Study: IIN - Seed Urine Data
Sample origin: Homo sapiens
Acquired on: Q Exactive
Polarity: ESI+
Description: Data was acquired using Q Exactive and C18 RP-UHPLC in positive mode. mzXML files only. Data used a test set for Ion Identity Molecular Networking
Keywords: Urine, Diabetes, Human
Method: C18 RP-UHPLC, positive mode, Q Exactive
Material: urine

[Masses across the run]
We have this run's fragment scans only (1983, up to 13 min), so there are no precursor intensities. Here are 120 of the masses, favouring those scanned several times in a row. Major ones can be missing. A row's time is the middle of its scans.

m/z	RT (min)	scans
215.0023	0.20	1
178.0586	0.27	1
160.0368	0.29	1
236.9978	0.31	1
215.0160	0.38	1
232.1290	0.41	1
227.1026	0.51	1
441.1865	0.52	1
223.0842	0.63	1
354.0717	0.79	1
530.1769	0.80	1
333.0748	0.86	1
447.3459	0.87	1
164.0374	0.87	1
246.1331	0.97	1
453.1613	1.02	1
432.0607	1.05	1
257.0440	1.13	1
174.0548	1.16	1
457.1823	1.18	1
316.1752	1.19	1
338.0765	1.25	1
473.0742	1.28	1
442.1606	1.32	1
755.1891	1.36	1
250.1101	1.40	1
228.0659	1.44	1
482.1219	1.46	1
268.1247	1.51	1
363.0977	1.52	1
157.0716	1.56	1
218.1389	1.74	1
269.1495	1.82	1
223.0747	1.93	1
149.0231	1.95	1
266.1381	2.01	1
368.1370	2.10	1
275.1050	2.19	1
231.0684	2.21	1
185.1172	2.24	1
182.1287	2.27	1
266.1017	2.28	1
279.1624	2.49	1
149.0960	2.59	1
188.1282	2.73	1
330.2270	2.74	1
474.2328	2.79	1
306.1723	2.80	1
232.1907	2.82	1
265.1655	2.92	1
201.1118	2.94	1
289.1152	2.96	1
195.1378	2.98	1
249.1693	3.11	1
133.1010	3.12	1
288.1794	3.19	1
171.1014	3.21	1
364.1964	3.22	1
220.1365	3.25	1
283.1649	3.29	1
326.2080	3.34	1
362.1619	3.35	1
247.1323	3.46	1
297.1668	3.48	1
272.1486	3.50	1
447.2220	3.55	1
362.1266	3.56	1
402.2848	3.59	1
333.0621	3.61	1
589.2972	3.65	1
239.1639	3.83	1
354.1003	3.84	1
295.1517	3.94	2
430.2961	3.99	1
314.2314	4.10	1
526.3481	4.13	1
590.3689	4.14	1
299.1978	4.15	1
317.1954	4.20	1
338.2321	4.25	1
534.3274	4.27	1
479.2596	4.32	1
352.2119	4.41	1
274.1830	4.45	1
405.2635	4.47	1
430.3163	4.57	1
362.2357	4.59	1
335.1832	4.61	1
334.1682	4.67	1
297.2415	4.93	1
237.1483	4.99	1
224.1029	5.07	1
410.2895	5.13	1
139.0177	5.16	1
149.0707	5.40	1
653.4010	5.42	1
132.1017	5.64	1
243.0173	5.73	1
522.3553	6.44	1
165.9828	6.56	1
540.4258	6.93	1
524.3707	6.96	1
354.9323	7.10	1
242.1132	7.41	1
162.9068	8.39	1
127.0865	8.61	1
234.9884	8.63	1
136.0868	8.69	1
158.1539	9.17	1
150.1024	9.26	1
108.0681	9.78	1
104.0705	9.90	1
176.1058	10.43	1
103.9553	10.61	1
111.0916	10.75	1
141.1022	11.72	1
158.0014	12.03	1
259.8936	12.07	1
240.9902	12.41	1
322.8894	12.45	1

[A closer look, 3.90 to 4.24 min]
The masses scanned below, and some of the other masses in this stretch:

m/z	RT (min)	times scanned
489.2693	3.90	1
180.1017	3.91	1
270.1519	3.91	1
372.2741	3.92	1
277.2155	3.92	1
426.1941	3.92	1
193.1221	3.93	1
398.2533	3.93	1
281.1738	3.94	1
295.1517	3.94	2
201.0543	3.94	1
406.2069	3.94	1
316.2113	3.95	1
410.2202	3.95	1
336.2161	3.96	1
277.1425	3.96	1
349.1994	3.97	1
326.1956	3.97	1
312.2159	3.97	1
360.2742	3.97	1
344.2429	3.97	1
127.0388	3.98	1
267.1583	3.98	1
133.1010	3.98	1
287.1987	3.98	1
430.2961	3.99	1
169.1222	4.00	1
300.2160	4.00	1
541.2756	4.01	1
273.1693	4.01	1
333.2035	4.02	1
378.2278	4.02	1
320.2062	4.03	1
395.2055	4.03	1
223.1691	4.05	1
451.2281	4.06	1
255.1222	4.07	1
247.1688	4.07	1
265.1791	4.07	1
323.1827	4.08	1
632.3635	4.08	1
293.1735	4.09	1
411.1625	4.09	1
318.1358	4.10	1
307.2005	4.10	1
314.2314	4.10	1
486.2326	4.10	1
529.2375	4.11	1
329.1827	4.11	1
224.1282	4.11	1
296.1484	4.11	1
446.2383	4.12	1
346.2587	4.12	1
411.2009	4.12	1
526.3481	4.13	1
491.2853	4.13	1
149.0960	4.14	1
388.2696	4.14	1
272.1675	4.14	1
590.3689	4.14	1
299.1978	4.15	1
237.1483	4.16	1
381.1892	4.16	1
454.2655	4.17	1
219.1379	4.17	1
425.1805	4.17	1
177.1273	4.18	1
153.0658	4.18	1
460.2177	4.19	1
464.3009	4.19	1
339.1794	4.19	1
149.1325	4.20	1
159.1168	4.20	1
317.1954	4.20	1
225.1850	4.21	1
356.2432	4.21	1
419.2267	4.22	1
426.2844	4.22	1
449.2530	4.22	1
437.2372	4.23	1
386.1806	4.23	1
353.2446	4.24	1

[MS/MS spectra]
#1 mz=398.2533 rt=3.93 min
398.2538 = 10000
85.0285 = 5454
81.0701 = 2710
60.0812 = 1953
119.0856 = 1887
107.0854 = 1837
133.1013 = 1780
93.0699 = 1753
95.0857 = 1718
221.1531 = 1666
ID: [M+H]+ of CAR 14:3;O2, C21H35NO6 (rule-based lipid annotation).
Peaks:
398.2538 C21H36NO6+ (precursor)
221.1531 C14H21O2+ (loss of C7H15NO4)
133.1013 C10H13+
119.0856 C9H11+
107.0854 C8H11+
95.0857 C7H11+
93.0699 C7H9+
85.0285 C4H5O2+
81.0701 C6H9+
60.0812 C3H10N+

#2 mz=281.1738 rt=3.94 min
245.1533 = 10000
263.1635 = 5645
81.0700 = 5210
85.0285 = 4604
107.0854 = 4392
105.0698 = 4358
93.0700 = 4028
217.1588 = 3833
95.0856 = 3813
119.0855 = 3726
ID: Composition C16H25O4+; not identified further.
Peaks:
263.1635 C16H23O3+ (loss of H2O)
245.1533 C16H21O2+ (loss of 2 H2O)
217.1588 C15H21O+ (loss of CH2O2 + H2O)
119.0855 C9H11+ (loss of C7H14O4)
107.0854 C8H11+ (loss of C8H14O4)
105.0698 C8H9+ (loss of C8H16O4)
95.0856 C7H11+ (loss of C9H14O4)
93.0700 C7H9+ (loss of C9H16O4)
85.0285 C4H5O2+ (loss of C12H20O2)
81.0700 C6H9+

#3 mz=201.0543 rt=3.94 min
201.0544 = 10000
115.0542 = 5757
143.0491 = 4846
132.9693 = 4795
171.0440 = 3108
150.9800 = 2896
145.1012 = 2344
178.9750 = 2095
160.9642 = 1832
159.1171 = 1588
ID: Composition C12H9O3+; not identified further.

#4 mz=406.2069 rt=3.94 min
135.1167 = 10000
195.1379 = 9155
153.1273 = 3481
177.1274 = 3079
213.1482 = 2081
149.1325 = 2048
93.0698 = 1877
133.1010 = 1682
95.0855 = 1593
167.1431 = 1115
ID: Likely formula C18H28O9 ([M+NH4]+, ion C18H32NO9+).
Peaks:
213.1482 C12H21O3+ (loss of C6H11NO6)
195.1379 C12H19O2+
177.1274 C12H17O+
167.1431 C11H19O+
153.1273 C10H17O+
149.1325 C11H17+
135.1167 C10H15+
133.1010 C10H13+
95.0855 C7H11+
93.0698 C7H9+

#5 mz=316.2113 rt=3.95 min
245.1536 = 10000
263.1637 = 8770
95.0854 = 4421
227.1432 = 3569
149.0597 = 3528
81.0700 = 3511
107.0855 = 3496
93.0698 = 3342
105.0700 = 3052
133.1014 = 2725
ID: Composition C16H30NO5+; not identified further.
Peaks:
263.1637 C16H23O3+ (loss of 2 H2O + NH3)
245.1536 C16H21O2+
227.1432 C16H19O+
149.0597 C9H9O2+
133.1014 C10H13+
107.0855 C8H11+
105.0700 C8H9+
95.0854 C7H11+
93.0698 C7H9+
81.0700 C6H9+

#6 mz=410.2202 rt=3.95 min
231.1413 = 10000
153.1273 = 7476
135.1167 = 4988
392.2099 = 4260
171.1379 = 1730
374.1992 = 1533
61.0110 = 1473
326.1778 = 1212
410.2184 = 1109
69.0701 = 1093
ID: Likely formula C18H35NO7S ([M+H]+, ion C18H36NO7S+).
Peaks:
410.2184 C18H36NO7S+ (precursor)
392.2099 C18H34NO6S+ (loss of H2O)
374.1992 C18H32NO5S+ (loss of 2 H2O)
326.1778 C17H28NO3S+
231.1413 C12H23O2S+ (loss of C6H13NO5)
171.1379 C10H19O2+
153.1273 C10H17O+
135.1167 C10H15+
69.0701 C5H9+
61.0110 C2H5S+

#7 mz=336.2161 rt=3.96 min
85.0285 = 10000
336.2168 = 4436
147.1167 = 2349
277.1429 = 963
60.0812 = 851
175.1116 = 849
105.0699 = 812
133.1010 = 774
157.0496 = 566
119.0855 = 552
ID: Composition C19H30NO4+; not identified further. Likely class: Fatty Acyls.
Peaks:
336.2168 C19H30NO4+ (precursor)
277.1429 C16H21O4+ (loss of C3H9N)
175.1116 C12H15O+ (loss of C7H15NO3)
157.0496 C7H9O4+ (loss of C12H21N)
147.1167 C11H15+ (loss of C8H15NO4)
133.1010 C10H13+
119.0855 C9H11+
105.0699 C8H9+
85.0285 C4H5O2+
60.0812 C3H10N+

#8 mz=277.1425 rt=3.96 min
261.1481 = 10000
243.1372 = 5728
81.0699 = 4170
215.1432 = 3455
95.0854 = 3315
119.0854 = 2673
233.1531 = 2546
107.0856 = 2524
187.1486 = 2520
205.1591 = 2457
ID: Best ion formula, uncertain: C16H21O4+. A better scan would help confirm this.
Peaks:
233.1531 C15H21O2+ (loss of CO2)
215.1432 C15H19O+ (loss of CH2O3)
205.1591 C14H21O+ (loss of C2O3)
187.1486 C14H19+ (loss of C2H2O4)
119.0854 C9H11+ (loss of C7H10O4)
107.0856 C8H11+ (loss of C8H10O4)
95.0854 C7H11+ (loss of C9H10O4)
81.0699 C6H9+ (loss of C10H12O4)

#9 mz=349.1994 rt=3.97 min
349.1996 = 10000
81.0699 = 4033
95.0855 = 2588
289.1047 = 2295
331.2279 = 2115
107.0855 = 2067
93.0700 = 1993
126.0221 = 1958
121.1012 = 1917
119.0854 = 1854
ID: Composition C18H30NaO5+; not identified further. This ion alone may not settle the call.
Peaks:
349.1996 C18H30NaO5+ (precursor)
121.1012 C9H13+
119.0854 C9H11+
107.0855 C8H11+
95.0855 C7H11+
93.0700 C7H9+
81.0699 C6H9+

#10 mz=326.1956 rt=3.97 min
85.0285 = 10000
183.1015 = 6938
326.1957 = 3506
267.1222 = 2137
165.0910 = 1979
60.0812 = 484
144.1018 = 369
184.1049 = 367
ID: acylcarnitine; CAR 10:3;O; C17H27NO5; [M+H]+.
Peaks:
326.1957 C17H28NO5+ (precursor)
267.1222 C14H19O5+ (loss of C3H9N)
183.1015 C10H15O3+ (loss of C7H13NO2)
165.0910 C10H13O2+ (loss of C7H15NO3)
85.0285 C4H5O2+
60.0812 C3H10N+

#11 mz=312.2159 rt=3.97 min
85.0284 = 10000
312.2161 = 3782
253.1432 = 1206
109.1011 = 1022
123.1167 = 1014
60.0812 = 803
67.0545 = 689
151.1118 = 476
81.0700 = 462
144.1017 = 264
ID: [M+H]+ of CAR 10:2, C17H29NO4 (rule-based lipid annotation).
Peaks:
312.2161 C17H30NO4+ (precursor)
253.1432 C14H21O4+ (loss of C3H9N)
151.1118 C10H15O+ (loss of C7H15NO3)
123.1167 C9H15+ (loss of C8H15NO4)
109.1011 C8H13+
85.0284 C4H5O2+
81.0700 C6H9+
67.0545 C5H7+
60.0812 C3H10N+

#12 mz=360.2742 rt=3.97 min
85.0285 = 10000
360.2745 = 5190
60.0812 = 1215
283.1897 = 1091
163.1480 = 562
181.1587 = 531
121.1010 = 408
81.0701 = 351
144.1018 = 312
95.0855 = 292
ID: Level 3: CAR 12:0;O | C19H37NO5 | [M+H]+.
Peaks:
360.2745 C19H38NO5+ (precursor)
283.1897 C16H27O4+
181.1587 C12H21O+ (loss of C7H17NO4)
163.1480 C12H19+
121.1010 C9H13+
85.0285 C4H5O2+
60.0812 C3H10N+

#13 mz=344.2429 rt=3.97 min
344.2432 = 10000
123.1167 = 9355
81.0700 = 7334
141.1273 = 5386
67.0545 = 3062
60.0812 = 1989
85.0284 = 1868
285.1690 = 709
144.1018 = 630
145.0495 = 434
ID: Likely formula C18H33NO5 ([M+H]+, ion C18H34NO5+).
Peaks:
344.2432 C18H34NO5+ (precursor)
285.1690 C15H25O5+ (loss of C3H9N)
145.0495 C6H9O4+ (loss of C12H25NO)
144.1018 C7H14NO2+
141.1273 C9H17O+
123.1167 C9H15+
85.0284 C4H5O2+
81.0700 C6H9+
67.0545 C5H7+
60.0812 C3H10N+

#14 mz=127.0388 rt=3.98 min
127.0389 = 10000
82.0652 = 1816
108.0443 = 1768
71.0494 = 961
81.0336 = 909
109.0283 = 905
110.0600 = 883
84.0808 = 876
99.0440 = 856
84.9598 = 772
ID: Neutral losses: H2O to 109.0283, CO to 99.0440, CH2O2 to 81.0336. By mass alone: 109.0283 C6H5O2+, 99.0440 C5H7O2+, 81.0336 C5H5O+, 71.0494 C4H7O+. No formula scored well. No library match.

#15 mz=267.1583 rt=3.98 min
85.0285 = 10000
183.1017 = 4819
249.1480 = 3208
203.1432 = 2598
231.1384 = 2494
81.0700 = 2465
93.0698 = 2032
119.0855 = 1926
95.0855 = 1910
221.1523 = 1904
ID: Composition C15H23O4+; not identified further.
Peaks:
249.1480 C15H21O3+ (loss of H2O)
231.1384 C15H19O2+ (loss of 2 H2O)
203.1432 C14H19O+ (loss of CH2O2 + H2O)
183.1017 C10H15O3+ (loss of C5H8O)
119.0855 C9H11+ (loss of C6H12O4)
95.0855 C7H11+ (loss of C8H12O4)
93.0698 C7H9+ (loss of C8H14O4)
85.0285 C4H5O2+ (loss of C11H18O2)
81.0700 C6H9+ (loss of C9H14O4)

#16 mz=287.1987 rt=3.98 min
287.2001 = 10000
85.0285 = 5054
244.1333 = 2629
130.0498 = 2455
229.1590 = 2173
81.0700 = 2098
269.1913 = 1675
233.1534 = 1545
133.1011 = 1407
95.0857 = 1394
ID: Best ion formula, uncertain: C19H27O2+.
Peaks:
287.2001 C19H27O2+ (precursor)
233.1534 C15H21O2+ (loss of C4H6)
229.1590 C16H21O+ (loss of C3H6O)
133.1011 C10H13+ (loss of C9H14O2)
95.0857 C7H11+ (loss of C12H16O2)
85.0285 C4H5O2+
81.0700 C6H9+

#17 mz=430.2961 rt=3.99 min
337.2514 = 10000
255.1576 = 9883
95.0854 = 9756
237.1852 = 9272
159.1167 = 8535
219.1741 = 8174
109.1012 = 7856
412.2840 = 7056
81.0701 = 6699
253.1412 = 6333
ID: Tentatively glycohyocholic acid, CC(CCC(=O)NCC(=O)O)C1CCC2C3C(O)C(O)C4CC(O)CCC4(C)C3CCC12C (C26H43NO6, [M+H-2H2O]+). A better scan would help confirm this.
Peaks:
412.2840 C26H38NO3+ (loss of H2O)
337.2514 C24H33O+ (loss of C2H7NO3)
237.1852 C15H25O2+ (loss of C11H15NO2)
219.1741 C15H23O+
159.1167 C12H15+
109.1012 C8H13+
95.0854 C7H11+
81.0701 C6H9+
Possible structures for C26H43NO6 [M+H-2H2O]+ (probability):
glycohyocholic acid, CC(CCC(=O)NCC(=O)O)C1CCC2C3C(O)C(O)C4CC(O)CCC4(C)C3CCC12C: 0.68
not listed: 0.32

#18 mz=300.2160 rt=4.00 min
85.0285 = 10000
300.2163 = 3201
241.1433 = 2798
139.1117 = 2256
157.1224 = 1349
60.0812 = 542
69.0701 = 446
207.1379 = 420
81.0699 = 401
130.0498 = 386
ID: Level 3: CAR 9:1 | C16H29NO4 | [M+H]+.
Peaks:
300.2163 C16H30NO4+ (precursor)
241.1433 C13H21O4+ (loss of C3H9N)
207.1379 C13H19O2+
157.1224 C9H17O2+ (loss of C7H13NO2)
139.1117 C9H15O+ (loss of C7H15NO3)
85.0285 C4H5O2+
81.0699 C6H9+
69.0701 C5H9+
60.0812 C3H10N+

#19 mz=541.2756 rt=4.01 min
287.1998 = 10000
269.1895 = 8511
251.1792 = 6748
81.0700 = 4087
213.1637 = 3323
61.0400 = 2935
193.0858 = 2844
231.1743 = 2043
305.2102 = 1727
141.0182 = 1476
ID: By mass alone: 81.0700 C6H9+. Candidate ion formulas, none certain: C26H41N2O10+ 0.33. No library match.

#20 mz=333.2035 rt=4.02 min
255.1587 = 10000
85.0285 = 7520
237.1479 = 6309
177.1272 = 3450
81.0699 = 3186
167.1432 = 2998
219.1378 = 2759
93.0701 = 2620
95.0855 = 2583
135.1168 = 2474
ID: Best ion formula, uncertain: C18H30NaO4+. This ion alone may not settle the call.
Peaks:
255.1587 C14H23O4+ (loss of C4H7Na)
237.1479 C14H21O3+ (loss of C4H9NaO)
219.1378 C14H19O2+
177.1272 C12H17O+ (loss of C6H13NaO3)
167.1432 C11H19O+ (loss of C7H11NaO3)
135.1168 C10H15+ (loss of C8H15NaO4)
95.0855 C7H11+
93.0701 C7H9+
85.0285 C4H5O2+
81.0699 C6H9+

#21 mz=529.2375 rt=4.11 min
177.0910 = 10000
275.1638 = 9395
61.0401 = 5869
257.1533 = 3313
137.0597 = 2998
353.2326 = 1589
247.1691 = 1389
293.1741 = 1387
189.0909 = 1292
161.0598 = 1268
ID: Candidate ion formulas, none certain: C24H37N2O11+ 0.16. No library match.

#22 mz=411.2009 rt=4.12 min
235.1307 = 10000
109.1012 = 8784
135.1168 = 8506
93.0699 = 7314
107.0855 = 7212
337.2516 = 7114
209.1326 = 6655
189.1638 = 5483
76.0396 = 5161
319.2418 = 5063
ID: Composition C21H31O8+; not identified further. This ion alone may not settle the call.
Peaks:
209.1326 C16H17+
189.1638 C14H21+
135.1168 C10H15+
109.1012 C8H13+
107.0855 C8H11+
93.0699 C7H9+

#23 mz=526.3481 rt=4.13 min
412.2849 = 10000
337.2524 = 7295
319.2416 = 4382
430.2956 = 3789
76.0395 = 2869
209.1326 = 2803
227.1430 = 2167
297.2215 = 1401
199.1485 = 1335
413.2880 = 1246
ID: Best ion formula, uncertain: C27H48N3O7+.
Peaks:
430.2956 C26H40NO4+
412.2849 C26H38NO3+
337.2524 C24H33O+
319.2416 C24H31+
227.1430 C16H19O+
209.1326 C16H17+
199.1485 C15H19+
76.0395 C2H6NO2+

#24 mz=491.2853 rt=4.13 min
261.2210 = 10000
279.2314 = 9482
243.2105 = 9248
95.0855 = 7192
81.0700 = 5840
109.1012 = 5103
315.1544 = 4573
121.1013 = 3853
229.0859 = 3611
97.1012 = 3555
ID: By mass alone: 121.1013 C9H13+, 109.1012 C8H13+, 97.1012 C7H13+, 95.0855 C7H11+, 81.0700 C6H9+. No formula scored well. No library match.

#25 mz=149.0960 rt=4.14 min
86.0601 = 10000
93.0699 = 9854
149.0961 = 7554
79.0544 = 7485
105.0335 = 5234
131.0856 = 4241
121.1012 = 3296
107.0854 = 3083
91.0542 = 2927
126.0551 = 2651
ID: Composition C10H13O+; not identified further. Possibly formed in the source.
Peaks:
149.0961 C10H13O+ (precursor)
131.0856 C10H11+ (loss of H2O)
121.1012 C9H13+ (loss of CO)
107.0854 C8H11+ (loss of C2H2O)
105.0335 C7H5O+ (loss of C3H8)
93.0699 C7H9+ (loss of C3H4O)
91.0542 C7H7+ (loss of C3H6O)
79.0544 C6H7+ (loss of C4H6O)

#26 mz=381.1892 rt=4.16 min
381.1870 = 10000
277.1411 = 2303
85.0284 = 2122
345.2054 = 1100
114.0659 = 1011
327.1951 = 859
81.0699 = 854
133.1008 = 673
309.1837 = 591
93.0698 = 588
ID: By mass alone: 133.1008 C10H13+, 114.0659 C4H8N3O+, 93.0698 C7H9+, 85.0284 C4H5O2+, 81.0699 C6H9+. No formula scored well. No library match.

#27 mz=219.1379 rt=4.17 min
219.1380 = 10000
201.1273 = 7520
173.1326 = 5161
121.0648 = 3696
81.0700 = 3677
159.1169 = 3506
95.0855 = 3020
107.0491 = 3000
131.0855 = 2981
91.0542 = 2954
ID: Composition C14H19O2+; not identified further.
Peaks:
219.1380 C14H19O2+ (precursor)
201.1273 C14H17O+ (loss of H2O)
173.1326 C13H17+ (loss of CH2O2)
159.1169 C12H15+ (loss of C2H4O2)
131.0855 C10H11+ (loss of C4H8O2)
121.0648 C8H9O+ (loss of C6H10O)
107.0491 C7H7O+ (loss of C7H12O)
95.0855 C7H11+ (loss of C7H8O2)
91.0542 C7H7+ (loss of C7H12O2)
81.0700 C6H9+ (loss of C8H10O2)

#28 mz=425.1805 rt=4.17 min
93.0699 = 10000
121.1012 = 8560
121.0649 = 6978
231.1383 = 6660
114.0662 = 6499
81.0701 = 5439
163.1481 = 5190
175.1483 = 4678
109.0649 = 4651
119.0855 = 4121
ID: Best ion formula, uncertain: C21H29O9+.
Peaks:
231.1383 C15H19O2+ (loss of C6H10O7)
175.1483 C13H19+
163.1481 C12H19+
121.1012 C9H13+
121.0649 C8H9O+
119.0855 C9H11+
109.0649 C7H9O+
93.0699 C7H9+
81.0701 C6H9+

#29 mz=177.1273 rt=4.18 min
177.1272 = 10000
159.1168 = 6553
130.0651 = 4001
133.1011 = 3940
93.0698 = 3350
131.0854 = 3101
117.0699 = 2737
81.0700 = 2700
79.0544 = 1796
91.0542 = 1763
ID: Composition C12H17O+; not identified further.
Peaks:
177.1272 C12H17O+ (precursor)
159.1168 C12H15+ (loss of H2O)
133.1011 C10H13+ (loss of C2H4O)
131.0854 C10H11+ (loss of C2H6O)
117.0699 C9H9+ (loss of C3H8O)
93.0698 C7H9+ (loss of C5H8O)
91.0542 C7H7+ (loss of C5H10O)
81.0700 C6H9+ (loss of C6H8O)
79.0544 C6H7+ (loss of C6H10O)

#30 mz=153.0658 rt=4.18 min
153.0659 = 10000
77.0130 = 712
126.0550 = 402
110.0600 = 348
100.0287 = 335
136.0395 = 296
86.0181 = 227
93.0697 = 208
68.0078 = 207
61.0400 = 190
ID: [M+H]+ of C7H8N2O2, probably N1-Methyl-2-pyridone-5-carboxamide, Cn1cc(C(N)=O)ccc1=O.
Peaks:
153.0659 C7H9N2O2+ (precursor)
136.0395 C7H6NO2+ (loss of NH3)
126.0550 C6H8NO2+ (loss of HCN)
110.0600 C6H8NO+ (loss of HNCO)
77.0130 C4HN2+ (loss of C3H8O2)
Possible structures for C7H8N2O2 [M+H]+ (probability):
N1-Methyl-2-pyridone-5-carboxamide, Cn1cc(C(N)=O)ccc1=O: 0.86
not listed: 0.14

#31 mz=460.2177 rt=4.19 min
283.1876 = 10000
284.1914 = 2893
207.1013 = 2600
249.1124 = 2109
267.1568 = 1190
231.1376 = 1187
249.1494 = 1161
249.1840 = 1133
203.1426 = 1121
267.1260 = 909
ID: Composition C21H34NO10+; not identified further. A better scan would help confirm this.

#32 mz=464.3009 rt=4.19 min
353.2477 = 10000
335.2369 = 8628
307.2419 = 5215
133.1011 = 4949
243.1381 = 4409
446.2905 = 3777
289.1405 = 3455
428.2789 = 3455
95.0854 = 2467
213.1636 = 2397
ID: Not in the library, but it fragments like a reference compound (CC(CCC(=O)OCCN)C1CCC2C3C(O)CC4CC(O)CCC4(C)C3CC(=O)C12C) offset by +13.9793 = +O -H2. (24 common, 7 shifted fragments) Ion C26H42NO6+, neutral C26H41NO6. The link is tentative.
Peaks:
446.2905 C26H40NO5+ (loss of H2O)
428.2789 C26H38NO4+ (loss of 2 H2O)
353.2477 C24H33O2+
335.2369 C24H31O+
307.2419 C23H31+
243.1381 C16H19O2+
213.1636 C16H21+
133.1011 C10H13+
95.0854 C7H11+

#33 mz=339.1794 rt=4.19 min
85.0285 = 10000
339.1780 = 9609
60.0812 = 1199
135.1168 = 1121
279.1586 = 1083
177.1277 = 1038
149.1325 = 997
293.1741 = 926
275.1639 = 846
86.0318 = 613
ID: Best ion formula, uncertain: C16H28NaO6+.
Peaks:
339.1780 C16H28NaO6+ (precursor)
279.1586 C16H23O4+
177.1277 C12H17O+
149.1325 C11H17+ (loss of C5H11NaO6)
135.1168 C10H15+
85.0285 C4H5O2+

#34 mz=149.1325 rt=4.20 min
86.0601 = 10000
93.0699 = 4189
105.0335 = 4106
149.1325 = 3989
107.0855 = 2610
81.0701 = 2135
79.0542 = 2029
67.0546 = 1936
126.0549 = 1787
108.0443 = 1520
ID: Composition C11H17+; not identified further.

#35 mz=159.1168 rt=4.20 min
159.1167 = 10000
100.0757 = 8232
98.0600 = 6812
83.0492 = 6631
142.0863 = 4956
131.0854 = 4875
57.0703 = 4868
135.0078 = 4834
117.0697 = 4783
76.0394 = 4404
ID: Neutral losses: C2H4 to 131.0854, C3H6 to 117.0697. By mass alone: 131.0854 C10H11+, 117.0697 C9H9+, 57.0703 C4H9+. No formula scored well. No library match.

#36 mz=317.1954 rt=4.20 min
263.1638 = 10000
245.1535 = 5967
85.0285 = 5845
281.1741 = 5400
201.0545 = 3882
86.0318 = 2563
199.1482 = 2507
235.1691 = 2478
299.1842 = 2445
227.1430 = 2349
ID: Likely formula C16H28O6 ([M+H]+, ion C16H29O6+).
Peaks:
299.1842 C16H27O5+ (loss of H2O)
281.1741 C16H25O4+ (loss of 2 H2O)
263.1638 C16H23O3+ (loss of 3 H2O)
245.1535 C16H21O2+
235.1691 C15H23O2+
227.1430 C16H19O+
199.1482 C15H19+
85.0285 C4H5O2+

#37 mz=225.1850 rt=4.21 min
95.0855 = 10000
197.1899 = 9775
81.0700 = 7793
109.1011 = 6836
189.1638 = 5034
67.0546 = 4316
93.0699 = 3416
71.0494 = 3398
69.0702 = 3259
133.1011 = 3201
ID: Composition C14H25O2+; not identified further. Likely class: Fatty Acyls.
Peaks:
197.1899 C13H25O+ (loss of CO)
189.1638 C14H21+ (loss of 2 H2O)
109.1011 C8H13+ (loss of C6H12O2)
95.0855 C7H11+ (loss of C7H14O2)
93.0699 C7H9+ (loss of C7H16O2)
81.0700 C6H9+ (loss of C8H16O2)
71.0494 C4H7O+ (loss of C10H18O)
69.0702 C5H9+ (loss of C9H16O2)
67.0546 C5H7+ (loss of C9H18O2)

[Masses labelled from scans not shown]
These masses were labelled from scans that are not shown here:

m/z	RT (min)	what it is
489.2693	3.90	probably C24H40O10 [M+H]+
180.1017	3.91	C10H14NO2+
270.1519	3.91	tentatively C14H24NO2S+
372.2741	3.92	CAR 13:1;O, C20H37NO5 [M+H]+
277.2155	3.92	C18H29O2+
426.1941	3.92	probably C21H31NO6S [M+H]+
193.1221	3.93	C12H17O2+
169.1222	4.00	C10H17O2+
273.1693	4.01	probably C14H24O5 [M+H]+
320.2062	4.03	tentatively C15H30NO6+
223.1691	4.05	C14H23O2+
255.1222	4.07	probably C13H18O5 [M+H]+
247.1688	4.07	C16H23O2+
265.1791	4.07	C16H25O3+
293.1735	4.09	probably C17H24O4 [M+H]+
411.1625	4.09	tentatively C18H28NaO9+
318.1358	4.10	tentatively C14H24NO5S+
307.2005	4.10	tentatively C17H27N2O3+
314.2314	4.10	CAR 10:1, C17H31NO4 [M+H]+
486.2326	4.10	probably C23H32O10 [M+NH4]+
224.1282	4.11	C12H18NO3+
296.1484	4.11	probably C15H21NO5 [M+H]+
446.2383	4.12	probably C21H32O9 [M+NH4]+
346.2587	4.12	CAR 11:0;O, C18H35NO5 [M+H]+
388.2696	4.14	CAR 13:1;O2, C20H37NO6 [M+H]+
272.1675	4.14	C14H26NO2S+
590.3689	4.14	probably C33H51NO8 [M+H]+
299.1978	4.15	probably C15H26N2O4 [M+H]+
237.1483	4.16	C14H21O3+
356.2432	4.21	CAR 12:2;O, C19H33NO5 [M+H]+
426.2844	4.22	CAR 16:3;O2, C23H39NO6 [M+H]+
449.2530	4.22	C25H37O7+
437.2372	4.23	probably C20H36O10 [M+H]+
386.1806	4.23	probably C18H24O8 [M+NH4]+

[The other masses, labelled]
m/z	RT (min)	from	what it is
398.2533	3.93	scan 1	CAR 14:3;O2, C21H35NO6 [M+H]+
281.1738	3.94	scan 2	C16H25O4+
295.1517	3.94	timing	probably [M+Na]+ of the molecule that gives 273.1693 (C14H24O5)
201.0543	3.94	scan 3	probably C12H9O3+
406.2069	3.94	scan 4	probably C18H28O9 [M+NH4]+
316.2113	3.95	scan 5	C16H30NO5+
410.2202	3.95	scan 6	probably C18H35NO7S [M+H]+
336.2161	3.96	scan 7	C19H30NO4+
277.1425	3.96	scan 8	tentatively C16H21O4+
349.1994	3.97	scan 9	probably C18H30NaO5+
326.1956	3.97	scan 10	CAR 10:3;O, C17H27NO5 [M+H]+
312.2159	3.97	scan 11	CAR 10:2, C17H29NO4 [M+H]+
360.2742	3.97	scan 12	CAR 12:0;O, C19H37NO5 [M+H]+
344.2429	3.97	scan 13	probably C18H33NO5 [M+H]+
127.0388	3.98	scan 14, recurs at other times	unknown (perhaps background, or a peak's tail)
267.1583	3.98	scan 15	C15H23O4+
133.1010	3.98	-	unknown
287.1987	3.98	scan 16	tentatively C19H27O2+
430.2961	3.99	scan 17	tentatively glycohyocholic acid, C26H43NO6 [M+H-2H2O]+
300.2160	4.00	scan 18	CAR 9:1, C16H29NO4 [M+H]+
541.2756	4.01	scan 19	unknown
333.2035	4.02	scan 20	tentatively C18H30NaO4+
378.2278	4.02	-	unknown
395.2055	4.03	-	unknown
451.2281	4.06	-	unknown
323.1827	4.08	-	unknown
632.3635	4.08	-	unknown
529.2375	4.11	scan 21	unknown
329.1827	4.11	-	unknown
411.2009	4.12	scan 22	probably C21H31O8+
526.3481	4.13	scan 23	tentatively C27H48N3O7+
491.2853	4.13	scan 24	unknown
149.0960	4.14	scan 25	C10H13O+
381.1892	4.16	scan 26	unknown
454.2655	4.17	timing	probably [M+NH4]+ of the molecule that gives 437.2372 (C20H36O10)
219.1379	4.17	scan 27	C14H19O2+
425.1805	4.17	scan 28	tentatively C21H29O9+
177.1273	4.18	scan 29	C12H17O+
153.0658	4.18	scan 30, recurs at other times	likely N1-Methyl-2-pyridone-5-carboxamide, C7H8N2O2 [M+H]+ (perhaps background, or a peak's tail)
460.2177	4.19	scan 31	probably C21H34NO10+
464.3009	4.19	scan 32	C26H42NO6+
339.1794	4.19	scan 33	tentatively C16H28NaO6+
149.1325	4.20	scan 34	probably C11H17+
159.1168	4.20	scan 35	unknown
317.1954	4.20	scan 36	probably C16H28O6 [M+H]+
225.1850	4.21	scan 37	C14H25O2+
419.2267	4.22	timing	probably [M+H-H2O]+ of the molecule that gives 437.2372 (C20H36O10)
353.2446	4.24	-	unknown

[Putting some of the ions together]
- At 4.01 min, 2 masses probably come from one molecule, C14H24O5: 273.1693 [M+H]+ and 295.1517 [M+Na]+.
- At 4.23 min, 3 masses probably come from one molecule, C20H36O10: 437.2372 [M+H]+, 454.2655 [M+NH4]+ and 419.2267 [M+H-H2O]+.